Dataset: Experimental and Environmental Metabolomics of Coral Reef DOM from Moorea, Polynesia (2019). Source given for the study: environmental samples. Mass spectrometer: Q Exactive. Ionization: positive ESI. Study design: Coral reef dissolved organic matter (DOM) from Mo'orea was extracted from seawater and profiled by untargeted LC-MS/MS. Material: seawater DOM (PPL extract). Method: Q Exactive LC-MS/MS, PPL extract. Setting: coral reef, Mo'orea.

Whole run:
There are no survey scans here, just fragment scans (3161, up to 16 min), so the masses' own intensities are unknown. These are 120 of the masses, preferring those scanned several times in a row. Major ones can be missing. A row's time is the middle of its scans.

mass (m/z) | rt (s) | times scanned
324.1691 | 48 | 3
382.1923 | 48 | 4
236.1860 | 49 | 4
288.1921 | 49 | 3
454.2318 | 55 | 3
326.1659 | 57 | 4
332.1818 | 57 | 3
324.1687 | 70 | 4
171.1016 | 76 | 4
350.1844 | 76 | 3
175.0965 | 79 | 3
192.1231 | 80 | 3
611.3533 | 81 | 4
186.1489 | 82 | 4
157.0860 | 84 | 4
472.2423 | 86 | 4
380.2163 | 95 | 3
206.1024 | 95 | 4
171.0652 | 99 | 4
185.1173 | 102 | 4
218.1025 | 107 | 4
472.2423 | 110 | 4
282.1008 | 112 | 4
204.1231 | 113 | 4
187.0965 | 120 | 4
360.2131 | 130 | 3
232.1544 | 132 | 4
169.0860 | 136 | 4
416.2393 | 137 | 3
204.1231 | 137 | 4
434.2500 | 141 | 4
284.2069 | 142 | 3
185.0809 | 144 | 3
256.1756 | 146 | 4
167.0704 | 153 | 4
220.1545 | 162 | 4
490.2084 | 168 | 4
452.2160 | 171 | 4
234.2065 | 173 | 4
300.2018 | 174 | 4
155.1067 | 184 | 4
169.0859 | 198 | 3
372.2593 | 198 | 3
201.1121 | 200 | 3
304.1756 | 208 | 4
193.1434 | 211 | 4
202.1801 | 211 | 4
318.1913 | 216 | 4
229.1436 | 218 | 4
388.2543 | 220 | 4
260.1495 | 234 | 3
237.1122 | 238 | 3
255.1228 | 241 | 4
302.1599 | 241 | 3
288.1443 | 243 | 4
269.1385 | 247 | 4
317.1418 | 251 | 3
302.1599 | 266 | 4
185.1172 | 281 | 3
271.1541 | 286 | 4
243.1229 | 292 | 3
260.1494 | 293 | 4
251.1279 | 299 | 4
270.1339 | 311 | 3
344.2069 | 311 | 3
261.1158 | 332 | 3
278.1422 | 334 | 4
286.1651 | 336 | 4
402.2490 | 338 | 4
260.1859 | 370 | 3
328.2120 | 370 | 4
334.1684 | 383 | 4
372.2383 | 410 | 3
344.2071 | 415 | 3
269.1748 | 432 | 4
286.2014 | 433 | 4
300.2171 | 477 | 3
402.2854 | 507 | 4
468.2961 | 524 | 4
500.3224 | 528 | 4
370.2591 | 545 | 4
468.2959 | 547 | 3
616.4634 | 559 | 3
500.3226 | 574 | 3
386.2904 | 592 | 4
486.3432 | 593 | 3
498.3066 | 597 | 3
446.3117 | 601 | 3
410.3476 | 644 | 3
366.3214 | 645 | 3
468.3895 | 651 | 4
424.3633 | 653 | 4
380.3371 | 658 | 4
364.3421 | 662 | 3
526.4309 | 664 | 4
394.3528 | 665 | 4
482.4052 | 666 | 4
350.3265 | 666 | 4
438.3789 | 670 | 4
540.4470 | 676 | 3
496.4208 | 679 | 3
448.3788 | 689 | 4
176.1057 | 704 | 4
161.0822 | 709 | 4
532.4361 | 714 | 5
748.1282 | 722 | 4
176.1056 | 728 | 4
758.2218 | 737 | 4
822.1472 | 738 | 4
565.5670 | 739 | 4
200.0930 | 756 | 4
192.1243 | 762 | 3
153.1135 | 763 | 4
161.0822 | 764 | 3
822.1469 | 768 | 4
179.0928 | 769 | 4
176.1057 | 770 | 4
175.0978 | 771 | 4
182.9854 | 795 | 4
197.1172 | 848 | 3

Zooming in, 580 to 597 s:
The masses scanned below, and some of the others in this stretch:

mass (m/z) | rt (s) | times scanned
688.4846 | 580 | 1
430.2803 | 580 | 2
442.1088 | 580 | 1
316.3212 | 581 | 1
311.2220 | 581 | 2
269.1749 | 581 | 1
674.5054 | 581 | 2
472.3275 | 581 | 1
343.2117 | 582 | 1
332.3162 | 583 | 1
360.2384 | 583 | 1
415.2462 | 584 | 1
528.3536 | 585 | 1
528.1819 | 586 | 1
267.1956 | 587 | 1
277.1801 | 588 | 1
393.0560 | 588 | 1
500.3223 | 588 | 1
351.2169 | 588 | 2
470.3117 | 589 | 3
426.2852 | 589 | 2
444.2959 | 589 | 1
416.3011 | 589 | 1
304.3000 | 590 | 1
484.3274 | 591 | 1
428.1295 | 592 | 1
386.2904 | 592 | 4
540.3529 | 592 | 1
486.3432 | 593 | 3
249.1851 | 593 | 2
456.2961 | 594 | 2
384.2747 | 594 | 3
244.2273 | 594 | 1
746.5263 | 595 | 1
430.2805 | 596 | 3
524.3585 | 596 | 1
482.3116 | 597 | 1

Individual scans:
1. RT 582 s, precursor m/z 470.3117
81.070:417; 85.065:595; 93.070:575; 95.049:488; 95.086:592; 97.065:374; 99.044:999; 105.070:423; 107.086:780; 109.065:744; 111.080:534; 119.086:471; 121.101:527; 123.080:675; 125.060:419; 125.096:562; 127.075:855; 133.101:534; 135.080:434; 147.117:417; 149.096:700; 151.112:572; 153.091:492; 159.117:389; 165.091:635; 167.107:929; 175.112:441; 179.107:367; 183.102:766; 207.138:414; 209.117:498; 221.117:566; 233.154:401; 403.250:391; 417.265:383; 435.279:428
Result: C25H44NO7+; most likely C25H40O7 as [M+NH4]+. No structure assigned. (p = 0.91).
Peaks: 81.070 C6H9+ | 85.065 C5H9O+ | 93.070 C7H9+ | 95.049 C6H7O+ | 95.086 C7H11+ | 97.065 C6H9O+ | 99.044 C5H7O2+ | 105.070 C8H9+ | 107.086 C8H11+ | 109.065 C7H9O+ | 111.080 C7H11O+ | 119.086 C9H11+ | 125.060 C7H9O2+ | 125.096 C8H13O+ | 127.075 C7H11O2+ | 147.117 C11H15+ | 151.112 C10H15O+ | 153.091 C9H13O2+ | 159.117 C12H15+ | 165.091 C10H13O2+ | 167.107 C10H15O2+ | 175.112 C12H15O+ | 179.107 C11H15O2+ | 183.102 C10H15O3+ | 207.138 C13H19O2+ | 209.117 C12H17O3+ | 221.117 C13H17O3+ | 233.154 C15H21O2+ | 417.265 C25H37O5+ (loss of 2 H2O + NH3)

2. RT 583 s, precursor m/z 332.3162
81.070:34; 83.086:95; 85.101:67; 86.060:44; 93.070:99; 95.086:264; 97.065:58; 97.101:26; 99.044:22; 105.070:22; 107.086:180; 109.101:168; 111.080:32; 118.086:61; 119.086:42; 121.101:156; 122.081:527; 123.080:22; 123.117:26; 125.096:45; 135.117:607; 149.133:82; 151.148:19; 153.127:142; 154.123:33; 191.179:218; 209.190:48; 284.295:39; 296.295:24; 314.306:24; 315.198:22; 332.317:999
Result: Ion formula probably C19H42NO3+. A better scan would help confirm this. (p = 0.55).
Peaks: 81.070 C6H9+ | 83.086 C6H11+ | 85.101 C6H13+ | 86.060 C4H8NO+ | 93.070 C7H9+ | 95.086 C7H11+ | 97.065 C6H9O+ | 97.101 C7H13+ | 107.086 C8H11+ | 109.101 C8H13+ | 111.080 C7H11O+ | 118.086 C5H12NO2+ | 119.086 C9H11+ | 122.081 C4H12NO3+ | 123.117 C9H15+ | 125.096 C8H13O+ | 135.117 C10H15+ | 149.133 C11H17+ | 153.127 C10H17O+ | 154.123 C9H16NO+ | 284.295 C18H38NO+ (loss of CH4O2) | 332.317 precursor

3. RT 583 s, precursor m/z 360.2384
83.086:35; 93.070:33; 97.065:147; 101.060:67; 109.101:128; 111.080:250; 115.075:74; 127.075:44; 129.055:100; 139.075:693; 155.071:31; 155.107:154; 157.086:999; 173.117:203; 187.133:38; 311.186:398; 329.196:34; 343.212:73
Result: Ion formula C18H34NO6+; adduct and structure open. (p = 1.00).
Peaks: 97.065 C6H9O+ | 101.060 C5H9O2+ | 109.101 C8H13+ | 111.080 C7H11O+ | 115.075 C6H11O2+ | 127.075 C7H11O2+ | 129.055 C6H9O3+ | 139.075 C8H11O2+ | 155.107 C9H15O2+ | 157.086 C8H13O3+ | 173.117 C9H17O3+ | 311.186 C17H27O5+ | 343.212 C18H31O6+ (loss of NH3)

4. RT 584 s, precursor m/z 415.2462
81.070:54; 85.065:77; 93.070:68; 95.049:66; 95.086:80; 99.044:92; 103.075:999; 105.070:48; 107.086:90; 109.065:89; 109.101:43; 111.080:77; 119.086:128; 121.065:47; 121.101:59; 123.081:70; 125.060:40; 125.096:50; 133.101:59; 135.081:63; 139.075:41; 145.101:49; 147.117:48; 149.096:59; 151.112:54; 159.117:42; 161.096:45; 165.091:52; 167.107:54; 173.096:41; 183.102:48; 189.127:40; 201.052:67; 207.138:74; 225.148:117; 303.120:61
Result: Likely bis(2-butoxyethyl) 2-(3-hydroxybutoxy)ethyl phosphate, CCCCOCCOP(=O)(OCCOCCCC)OCCOCCC(C)O or a close isomer (C18H39O8P, [M+H]+). (p = 0.73). Likely class: Organic phosphoric acids and derivatives. A better scan would help confirm this.
Peaks: 81.070 C6H9+ | 85.065 C5H9O+ | 93.070 C7H9+ | 95.049 C6H7O+ | 95.086 C7H11+ | 99.044 C5H7O2+ | 103.075 C5H11O2+ | 105.070 C8H9+ | 107.086 C8H11+ | 109.065 C7H9O+ | 109.101 C8H13+ | 111.080 C7H11O+ | 119.086 C9H11+ | 121.065 C8H9O+ | 125.060 C7H9O2+ | 125.096 C8H13O+ | 139.075 C8H11O2+ | 147.117 C11H15+ | 151.112 C10H15O+ | 159.117 C12H15+ | 161.096 C11H13O+ | 165.091 C10H13O2+ | 167.107 C10H15O2+ | 173.096 C12H13O+ | 183.102 C10H15O3+ | 201.052 C5H14O6P+ | 207.138 C13H19O2+ | 225.148 C13H21O3+ | 303.120 C10H24O8P+

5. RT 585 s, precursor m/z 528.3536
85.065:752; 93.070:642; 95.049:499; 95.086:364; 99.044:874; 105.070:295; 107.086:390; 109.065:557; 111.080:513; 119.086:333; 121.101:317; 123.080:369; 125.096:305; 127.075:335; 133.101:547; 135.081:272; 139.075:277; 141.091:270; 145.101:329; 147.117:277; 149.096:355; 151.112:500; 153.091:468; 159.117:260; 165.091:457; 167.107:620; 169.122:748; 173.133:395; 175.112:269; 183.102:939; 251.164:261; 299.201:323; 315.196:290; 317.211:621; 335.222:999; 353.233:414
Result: C28H50NO8+; most likely C28H46O8 as [M+NH4]+. No structure assigned. (p = 0.97).
Peaks: 85.065 C5H9O+ | 93.070 C7H9+ | 95.049 C6H7O+ | 95.086 C7H11+ | 99.044 C5H7O2+ | 105.070 C8H9+ | 107.086 C8H11+ | 109.065 C7H9O+ | 111.080 C7H11O+ | 119.086 C9H11+ | 125.096 C8H13O+ | 127.075 C7H11O2+ | 139.075 C8H11O2+ | 141.091 C8H13O2+ | 147.117 C11H15+ | 151.112 C10H15O+ | 153.091 C9H13O2+ | 159.117 C12H15+ | 165.091 C10H13O2+ | 167.107 C10H15O2+ | 169.122 C10H17O2+ | 173.133 C13H17+ | 175.112 C12H15O+ | 183.102 C10H15O3+ | 251.164 C15H23O3+ | 335.222 C20H31O4+ | 353.233 C20H33O5+

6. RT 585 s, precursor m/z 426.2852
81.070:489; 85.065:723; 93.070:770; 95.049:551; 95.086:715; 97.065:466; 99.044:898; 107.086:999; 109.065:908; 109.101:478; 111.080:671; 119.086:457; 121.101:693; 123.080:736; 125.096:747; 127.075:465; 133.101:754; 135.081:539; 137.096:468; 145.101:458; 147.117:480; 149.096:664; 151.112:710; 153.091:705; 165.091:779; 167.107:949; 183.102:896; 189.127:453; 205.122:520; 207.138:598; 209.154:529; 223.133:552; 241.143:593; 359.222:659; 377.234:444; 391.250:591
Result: Ion formula C23H40NO6+; adduct and structure open. (p = 0.98).
Peaks: 81.070 C6H9+ | 85.065 C5H9O+ | 93.070 C7H9+ | 95.049 C6H7O+ | 95.086 C7H11+ | 97.065 C6H9O+ | 99.044 C5H7O2+ | 107.086 C8H11+ | 109.065 C7H9O+ | 109.101 C8H13+ | 111.080 C7H11O+ | 119.086 C9H11+ | 125.096 C8H13O+ | 127.075 C7H11O2+ | 137.096 C9H13O+ | 147.117 C11H15+ | 151.112 C10H15O+ | 153.091 C9H13O2+ | 165.091 C10H13O2+ | 167.107 C10H15O2+ | 183.102 C10H15O3+ | 189.127 C13H17O+ | 205.122 C13H17O2+ | 207.138 C13H19O2+ | 209.154 C13H21O2+ | 223.133 C13H19O3+ | 241.143 C13H21O4+ | 359.222 C22H31O4+

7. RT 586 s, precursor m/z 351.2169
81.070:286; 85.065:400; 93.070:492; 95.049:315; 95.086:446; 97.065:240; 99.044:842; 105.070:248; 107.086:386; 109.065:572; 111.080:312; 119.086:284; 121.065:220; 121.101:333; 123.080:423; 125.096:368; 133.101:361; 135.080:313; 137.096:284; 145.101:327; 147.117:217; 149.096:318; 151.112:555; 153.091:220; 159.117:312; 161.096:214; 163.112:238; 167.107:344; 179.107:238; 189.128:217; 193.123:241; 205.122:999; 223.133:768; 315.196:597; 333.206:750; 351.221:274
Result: Ion formula probably C20H31O5+. (p = 0.75).
Peaks: 81.070 C6H9+ | 85.065 C5H9O+ | 93.070 C7H9+ | 95.049 C6H7O+ | 95.086 C7H11+ | 97.065 C6H9O+ | 99.044 C5H7O2+ | 105.070 C8H9+ | 107.086 C8H11+ | 109.065 C7H9O+ | 111.080 C7H11O+ | 119.086 C9H11+ | 121.065 C8H9O+ | 125.096 C8H13O+ | 137.096 C9H13O+ | 147.117 C11H15+ | 151.112 C10H15O+ | 153.091 C9H13O2+ | 159.117 C12H15+ | 161.096 C11H13O+ | 163.112 C11H15O+ | 167.107 C10H15O2+ | 179.107 C11H15O2+ | 189.128 C13H17O+ | 193.123 C12H17O2+ | 205.122 C13H17O2+ | 223.133 C13H19O3+ | 315.196 C20H27O3+ (loss of 2 H2O) | 333.206 C20H29O4+ (loss of H2O) | 351.221 precursor

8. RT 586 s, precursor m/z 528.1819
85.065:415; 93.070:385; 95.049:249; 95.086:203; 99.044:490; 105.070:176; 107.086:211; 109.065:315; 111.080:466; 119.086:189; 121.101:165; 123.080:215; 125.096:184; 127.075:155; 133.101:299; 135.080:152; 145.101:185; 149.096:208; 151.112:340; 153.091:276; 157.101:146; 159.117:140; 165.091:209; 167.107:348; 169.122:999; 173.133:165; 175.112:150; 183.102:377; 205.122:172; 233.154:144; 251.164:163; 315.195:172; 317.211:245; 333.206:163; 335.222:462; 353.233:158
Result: By mass alone: 173.133 C13H17+, 169.122 C10H17O2+, 159.117 C12H15+, 157.101 C12H13+, 153.091 C9H13O2+, 151.112 C10H15O+, 127.075 C7H11O2+, 125.096 C8H13O+, 119.086 C9H11+, 111.080 C7H11O+, 109.065 C7H9O+, 107.086 C8H11+, 105.070 C8H9+, 99.044 C5H7O2+, 95.086 C7H11+, 95.049 C6H7O+, 93.070 C7H9+, 85.065 C5H9O+. Ranked ion formulas (unconfirmed): C18H36NNaO13P+ 0.14. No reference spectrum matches.

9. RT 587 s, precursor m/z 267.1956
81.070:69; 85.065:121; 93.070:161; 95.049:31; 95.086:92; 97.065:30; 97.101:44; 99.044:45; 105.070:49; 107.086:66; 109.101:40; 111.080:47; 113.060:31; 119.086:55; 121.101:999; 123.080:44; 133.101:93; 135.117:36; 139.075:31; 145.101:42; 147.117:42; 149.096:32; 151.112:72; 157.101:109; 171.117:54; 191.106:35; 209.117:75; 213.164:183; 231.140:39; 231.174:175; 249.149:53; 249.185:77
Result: Ion formula C16H27O3+; adduct and structure open. (p = 1.00).
Peaks: 81.070 C6H9+ | 85.065 C5H9O+ | 93.070 C7H9+ | 95.086 C7H11+ | 97.101 C7H13+ | 99.044 C5H7O2+ | 105.070 C8H9+ | 107.086 C8H11+ | 109.101 C8H13+ | 111.080 C7H11O+ | 119.086 C9H11+ | 147.117 C11H15+ | 151.112 C10H15O+ | 171.117 C13H15+ | 209.117 C12H17O3+ (loss of C4H10) | 213.164 C16H21+ (loss of 3 H2O) | 231.174 C16H23O+ (loss of 2 H2O) | 249.185 C16H25O2+ (loss of H2O)

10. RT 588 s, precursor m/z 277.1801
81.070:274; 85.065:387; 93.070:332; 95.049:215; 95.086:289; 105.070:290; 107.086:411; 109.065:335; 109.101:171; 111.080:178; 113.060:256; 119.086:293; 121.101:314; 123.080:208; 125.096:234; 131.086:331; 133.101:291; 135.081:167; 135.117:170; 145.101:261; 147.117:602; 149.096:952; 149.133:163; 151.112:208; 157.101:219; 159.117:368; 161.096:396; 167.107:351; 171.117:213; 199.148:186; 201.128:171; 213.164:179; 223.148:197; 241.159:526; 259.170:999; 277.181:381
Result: Ion formula C17H25O3+; adduct and structure open. (p = 0.99).
Ranked candidates for C17H24O3 [M+H]+: CC(C=CC12OC1(C)CC(O)CC2(C)C)=CC=CC=O, p=15% | CC(C=C=C1C(C)(C)CC(O)CC1(C)O)=CC=CC=O, p=6% | not listed, p=79%
Peaks: 81.070 C6H9+ | 85.065 C5H9O+ | 93.070 C7H9+ | 95.049 C6H7O+ | 95.086 C7H11+ | 105.070 C8H9+ | 107.086 C8H11+ | 109.065 C7H9O+ | 109.101 C8H13+ | 111.080 C7H11O+ | 113.060 C6H9O2+ | 119.086 C9H11+ | 125.096 C8H13O+ | 131.086 C10H11+ | 135.117 C10H15+ | 147.117 C11H15+ | 149.133 C11H17+ | 151.112 C10H15O+ | 157.101 C12H13+ | 159.117 C12H15+ | 161.096 C11H13O+ | 167.107 C10H15O2+ | 171.117 C13H15+ | 199.148 C15H19+ (loss of C2H6O3) | 201.128 C14H17O+ (loss of C3H8O2) | 213.164 C16H21+ (loss of CH2O2 + H2O) | 223.148 C17H19+ (loss of 3 H2O) | 241.159 C17H21O+ (loss of 2 H2O) | 259.170 C17H23O2+ (loss of H2O) | 277.181 precursor

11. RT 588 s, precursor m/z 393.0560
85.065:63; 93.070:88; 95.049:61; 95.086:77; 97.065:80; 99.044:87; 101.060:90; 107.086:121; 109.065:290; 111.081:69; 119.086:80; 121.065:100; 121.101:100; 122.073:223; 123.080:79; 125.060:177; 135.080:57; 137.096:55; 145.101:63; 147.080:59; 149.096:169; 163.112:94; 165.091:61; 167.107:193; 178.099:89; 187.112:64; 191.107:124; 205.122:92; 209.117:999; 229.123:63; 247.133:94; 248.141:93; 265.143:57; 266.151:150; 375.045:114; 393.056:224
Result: Neutral losses: H2O to 375.045. By mass alone: 167.107 C10H15O2+, 165.091 C10H13O2+, 163.112 C11H15O+, 137.096 C9H13O+, 125.060 C7H9O2+, 121.065 C8H9O+, 119.086 C9H11+, 111.081 C7H11O+, 109.065 C7H9O+, 107.086 C8H11+, 101.060 C5H9O2+, 99.044 C5H7O2+, 97.065 C6H9O+, 95.086 C7H11+, 95.049 C6H7O+, 93.070 C7H9+, 85.065 C5H9O+. Ranked ion formulas (unconfirmed): C16H18BrN4O3+ 0.14; C19H18ClO5S+ 0.12. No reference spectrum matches.

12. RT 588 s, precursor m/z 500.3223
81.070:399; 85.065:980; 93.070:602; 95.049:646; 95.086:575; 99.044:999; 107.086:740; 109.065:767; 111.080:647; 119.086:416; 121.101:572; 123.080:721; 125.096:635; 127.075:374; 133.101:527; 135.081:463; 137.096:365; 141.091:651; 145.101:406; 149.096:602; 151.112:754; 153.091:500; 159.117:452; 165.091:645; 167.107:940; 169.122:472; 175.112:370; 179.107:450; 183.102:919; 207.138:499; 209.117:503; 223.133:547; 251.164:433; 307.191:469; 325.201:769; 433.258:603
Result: C26H46NO8+; most likely C26H42O8 as [M+NH4]+. No structure assigned. (p = 0.89).
Peaks: 81.070 C6H9+ | 85.065 C5H9O+ | 93.070 C7H9+ | 95.049 C6H7O+ | 95.086 C7H11+ | 99.044 C5H7O2+ | 107.086 C8H11+ | 109.065 C7H9O+ | 111.080 C7H11O+ | 119.086 C9H11+ | 125.096 C8H13O+ | 127.075 C7H11O2+ | 137.096 C9H13O+ | 141.091 C8H13O2+ | 151.112 C10H15O+ | 153.091 C9H13O2+ | 159.117 C12H15+ | 165.091 C10H13O2+ | 167.107 C10H15O2+ | 169.122 C10H17O2+ | 175.112 C12H15O+ | 179.107 C11H15O2+ | 183.102 C10H15O3+ | 207.138 C13H19O2+ | 209.117 C12H17O3+ | 223.133 C13H19O3+ | 251.164 C15H23O3+ | 307.191 C18H27O4+ | 325.201 C18H29O5+ | 433.258 C25H37O6+

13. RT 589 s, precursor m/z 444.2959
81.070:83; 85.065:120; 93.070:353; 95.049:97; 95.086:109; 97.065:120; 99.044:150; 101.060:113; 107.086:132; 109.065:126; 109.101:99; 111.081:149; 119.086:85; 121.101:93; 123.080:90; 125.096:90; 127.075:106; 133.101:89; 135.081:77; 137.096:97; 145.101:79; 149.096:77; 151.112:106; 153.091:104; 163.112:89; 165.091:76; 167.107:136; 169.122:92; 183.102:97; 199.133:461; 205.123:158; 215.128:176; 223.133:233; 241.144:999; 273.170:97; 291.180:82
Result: C23H42NO7+; most likely C23H38O7 as [M+NH4]+. No structure assigned. (p = 0.94).
Peaks: 81.070 C6H9+ | 85.065 C5H9O+ | 93.070 C7H9+ | 95.049 C6H7O+ | 95.086 C7H11+ | 97.065 C6H9O+ | 99.044 C5H7O2+ | 101.060 C5H9O2+ | 107.086 C8H11+ | 109.065 C7H9O+ | 109.101 C8H13+ | 111.081 C7H11O+ | 119.086 C9H11+ | 125.096 C8H13O+ | 127.075 C7H11O2+ | 137.096 C9H13O+ | 151.112 C10H15O+ | 153.091 C9H13O2+ | 163.112 C11H15O+ | 165.091 C10H13O2+ | 167.107 C10H15O2+ | 169.122 C10H17O2+ | 183.102 C10H15O3+ | 199.133 C11H19O3+ | 205.123 C13H17O2+ | 215.128 C11H19O4+ | 223.133 C13H19O3+ | 241.144 C13H21O4+ | 273.170 C14H25O5+ | 291.180 C14H27O6+

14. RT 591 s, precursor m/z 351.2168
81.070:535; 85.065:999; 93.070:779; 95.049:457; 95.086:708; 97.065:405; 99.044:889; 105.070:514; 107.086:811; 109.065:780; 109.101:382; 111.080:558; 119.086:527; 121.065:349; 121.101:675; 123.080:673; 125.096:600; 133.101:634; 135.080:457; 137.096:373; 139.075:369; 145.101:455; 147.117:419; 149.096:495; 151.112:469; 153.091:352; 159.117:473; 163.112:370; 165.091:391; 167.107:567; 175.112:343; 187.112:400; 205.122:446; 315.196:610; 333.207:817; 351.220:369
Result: Ion formula C20H31O5+; adduct and structure open. (p = 1.00).
Peaks: 81.070 C6H9+ | 85.065 C5H9O+ | 93.070 C7H9+ | 95.049 C6H7O+ | 95.086 C7H11+ | 97.065 C6H9O+ | 99.044 C5H7O2+ | 105.070 C8H9+ | 107.086 C8H11+ | 109.065 C7H9O+ | 109.101 C8H13+ | 111.080 C7H11O+ | 119.086 C9H11+ | 121.065 C8H9O+ | 125.096 C8H13O+ | 137.096 C9H13O+ | 139.075 C8H11O2+ | 147.117 C11H15+ | 151.112 C10H15O+ | 153.091 C9H13O2+ | 159.117 C12H15+ | 163.112 C11H15O+ | 165.091 C10H13O2+ | 167.107 C10H15O2+ | 175.112 C12H15O+ | 187.112 C13H15O+ | 205.122 C13H17O2+ | 315.196 C20H27O3+ (loss of 2 H2O) | 333.207 C20H29O4+ (loss of H2O) | 351.220 precursor

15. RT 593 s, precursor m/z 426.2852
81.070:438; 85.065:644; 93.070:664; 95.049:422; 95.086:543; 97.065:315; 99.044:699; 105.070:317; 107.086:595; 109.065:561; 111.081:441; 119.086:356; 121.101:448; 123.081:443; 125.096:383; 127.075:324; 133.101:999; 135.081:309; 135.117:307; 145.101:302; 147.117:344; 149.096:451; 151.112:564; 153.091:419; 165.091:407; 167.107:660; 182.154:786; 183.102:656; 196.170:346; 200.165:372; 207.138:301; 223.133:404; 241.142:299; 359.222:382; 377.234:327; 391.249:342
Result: Ion formula C23H40NO6+; adduct and structure open. (p = 0.97).
Peaks: 81.070 C6H9+ | 85.065 C5H9O+ | 93.070 C7H9+ | 95.049 C6H7O+ | 95.086 C7H11+ | 97.065 C6H9O+ | 99.044 C5H7O2+ | 105.070 C8H9+ | 107.086 C8H11+ | 109.065 C7H9O+ | 111.081 C7H11O+ | 119.086 C9H11+ | 125.096 C8H13O+ | 127.075 C7H11O2+ | 135.117 C10H15+ | 147.117 C11H15+ | 151.112 C10H15O+ | 153.091 C9H13O2+ | 165.091 C10H13O2+ | 167.107 C10H15O2+ | 182.154 C11H20NO+ | 183.102 C10H15O3+ | 196.170 C12H22NO+ | 200.165 C11H22NO2+ | 207.138 C13H19O2+ | 223.133 C13H19O3+ | 359.222 C22H31O4+ | 391.249 C23H35O5+ (loss of H2O + NH3)

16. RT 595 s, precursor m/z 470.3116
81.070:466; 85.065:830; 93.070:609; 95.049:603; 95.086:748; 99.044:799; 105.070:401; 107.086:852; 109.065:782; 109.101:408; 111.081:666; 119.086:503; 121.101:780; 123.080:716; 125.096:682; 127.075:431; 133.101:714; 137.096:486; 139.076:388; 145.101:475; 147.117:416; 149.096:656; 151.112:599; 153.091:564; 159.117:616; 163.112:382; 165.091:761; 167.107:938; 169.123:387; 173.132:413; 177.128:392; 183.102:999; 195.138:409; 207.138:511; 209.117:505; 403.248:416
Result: Ion formula C25H44NO7+; adduct and structure open. (p = 0.94).
Peaks: 81.070 C6H9+ | 85.065 C5H9O+ | 93.070 C7H9+ | 95.049 C6H7O+ | 95.086 C7H11+ | 99.044 C5H7O2+ | 105.070 C8H9+ | 107.086 C8H11+ | 109.065 C7H9O+ | 109.101 C8H13+ | 111.081 C7H11O+ | 119.086 C9H11+ | 125.096 C8H13O+ | 127.075 C7H11O2+ | 137.096 C9H13O+ | 139.076 C8H11O2+ | 147.117 C11H15+ | 151.112 C10H15O+ | 153.091 C9H13O2+ | 159.117 C12H15+ | 163.112 C11H15O+ | 165.091 C10H13O2+ | 167.107 C10H15O2+ | 169.123 C10H17O2+ | 173.132 C13H17+ | 177.128 C12H17O+ | 183.102 C10H15O3+ | 195.138 C12H19O2+ | 207.138 C13H19O2+ | 209.117 C12H17O3+ | 403.248 C24H35O5+

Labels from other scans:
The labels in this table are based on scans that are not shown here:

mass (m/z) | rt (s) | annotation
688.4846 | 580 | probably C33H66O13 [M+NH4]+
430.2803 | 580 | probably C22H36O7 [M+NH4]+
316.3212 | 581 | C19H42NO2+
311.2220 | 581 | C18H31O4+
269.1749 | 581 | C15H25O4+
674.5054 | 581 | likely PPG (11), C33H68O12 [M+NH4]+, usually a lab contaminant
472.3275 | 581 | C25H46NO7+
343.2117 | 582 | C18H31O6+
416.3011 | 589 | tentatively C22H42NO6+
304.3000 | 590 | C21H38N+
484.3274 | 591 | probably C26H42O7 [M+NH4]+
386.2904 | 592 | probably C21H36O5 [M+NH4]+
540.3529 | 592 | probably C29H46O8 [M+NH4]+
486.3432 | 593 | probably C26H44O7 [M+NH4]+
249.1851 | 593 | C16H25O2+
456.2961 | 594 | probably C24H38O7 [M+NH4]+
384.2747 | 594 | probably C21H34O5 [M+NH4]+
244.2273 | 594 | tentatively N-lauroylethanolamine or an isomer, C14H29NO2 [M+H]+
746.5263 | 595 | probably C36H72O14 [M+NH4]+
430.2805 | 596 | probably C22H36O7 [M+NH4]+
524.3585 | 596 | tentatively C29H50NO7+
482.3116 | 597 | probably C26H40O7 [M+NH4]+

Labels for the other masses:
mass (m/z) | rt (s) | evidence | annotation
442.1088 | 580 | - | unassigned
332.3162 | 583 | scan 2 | tentatively C19H42NO3+
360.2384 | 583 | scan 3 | C18H34NO6+
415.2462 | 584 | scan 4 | likely bis(2-butoxyethyl) 2-(3-hydroxybutoxy)ethyl phosphate or an isomer, C18H39O8P [M+H]+, usually a lab contaminant
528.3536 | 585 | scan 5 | probably C28H46O8 [M+NH4]+
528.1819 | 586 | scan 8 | unassigned
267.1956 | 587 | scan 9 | C16H27O3+
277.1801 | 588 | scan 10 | C17H25O3+
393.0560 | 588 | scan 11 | unassigned
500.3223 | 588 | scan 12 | probably C26H42O8 [M+NH4]+
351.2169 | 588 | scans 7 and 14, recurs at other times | tentatively C20H31O5+ (perhaps background, or a peak's tail)
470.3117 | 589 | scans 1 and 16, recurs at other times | probably C25H40O7 [M+NH4]+ (perhaps background, or a peak's tail)
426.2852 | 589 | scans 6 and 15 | C23H40NO6+
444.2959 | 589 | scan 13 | probably C23H38O7 [M+NH4]+
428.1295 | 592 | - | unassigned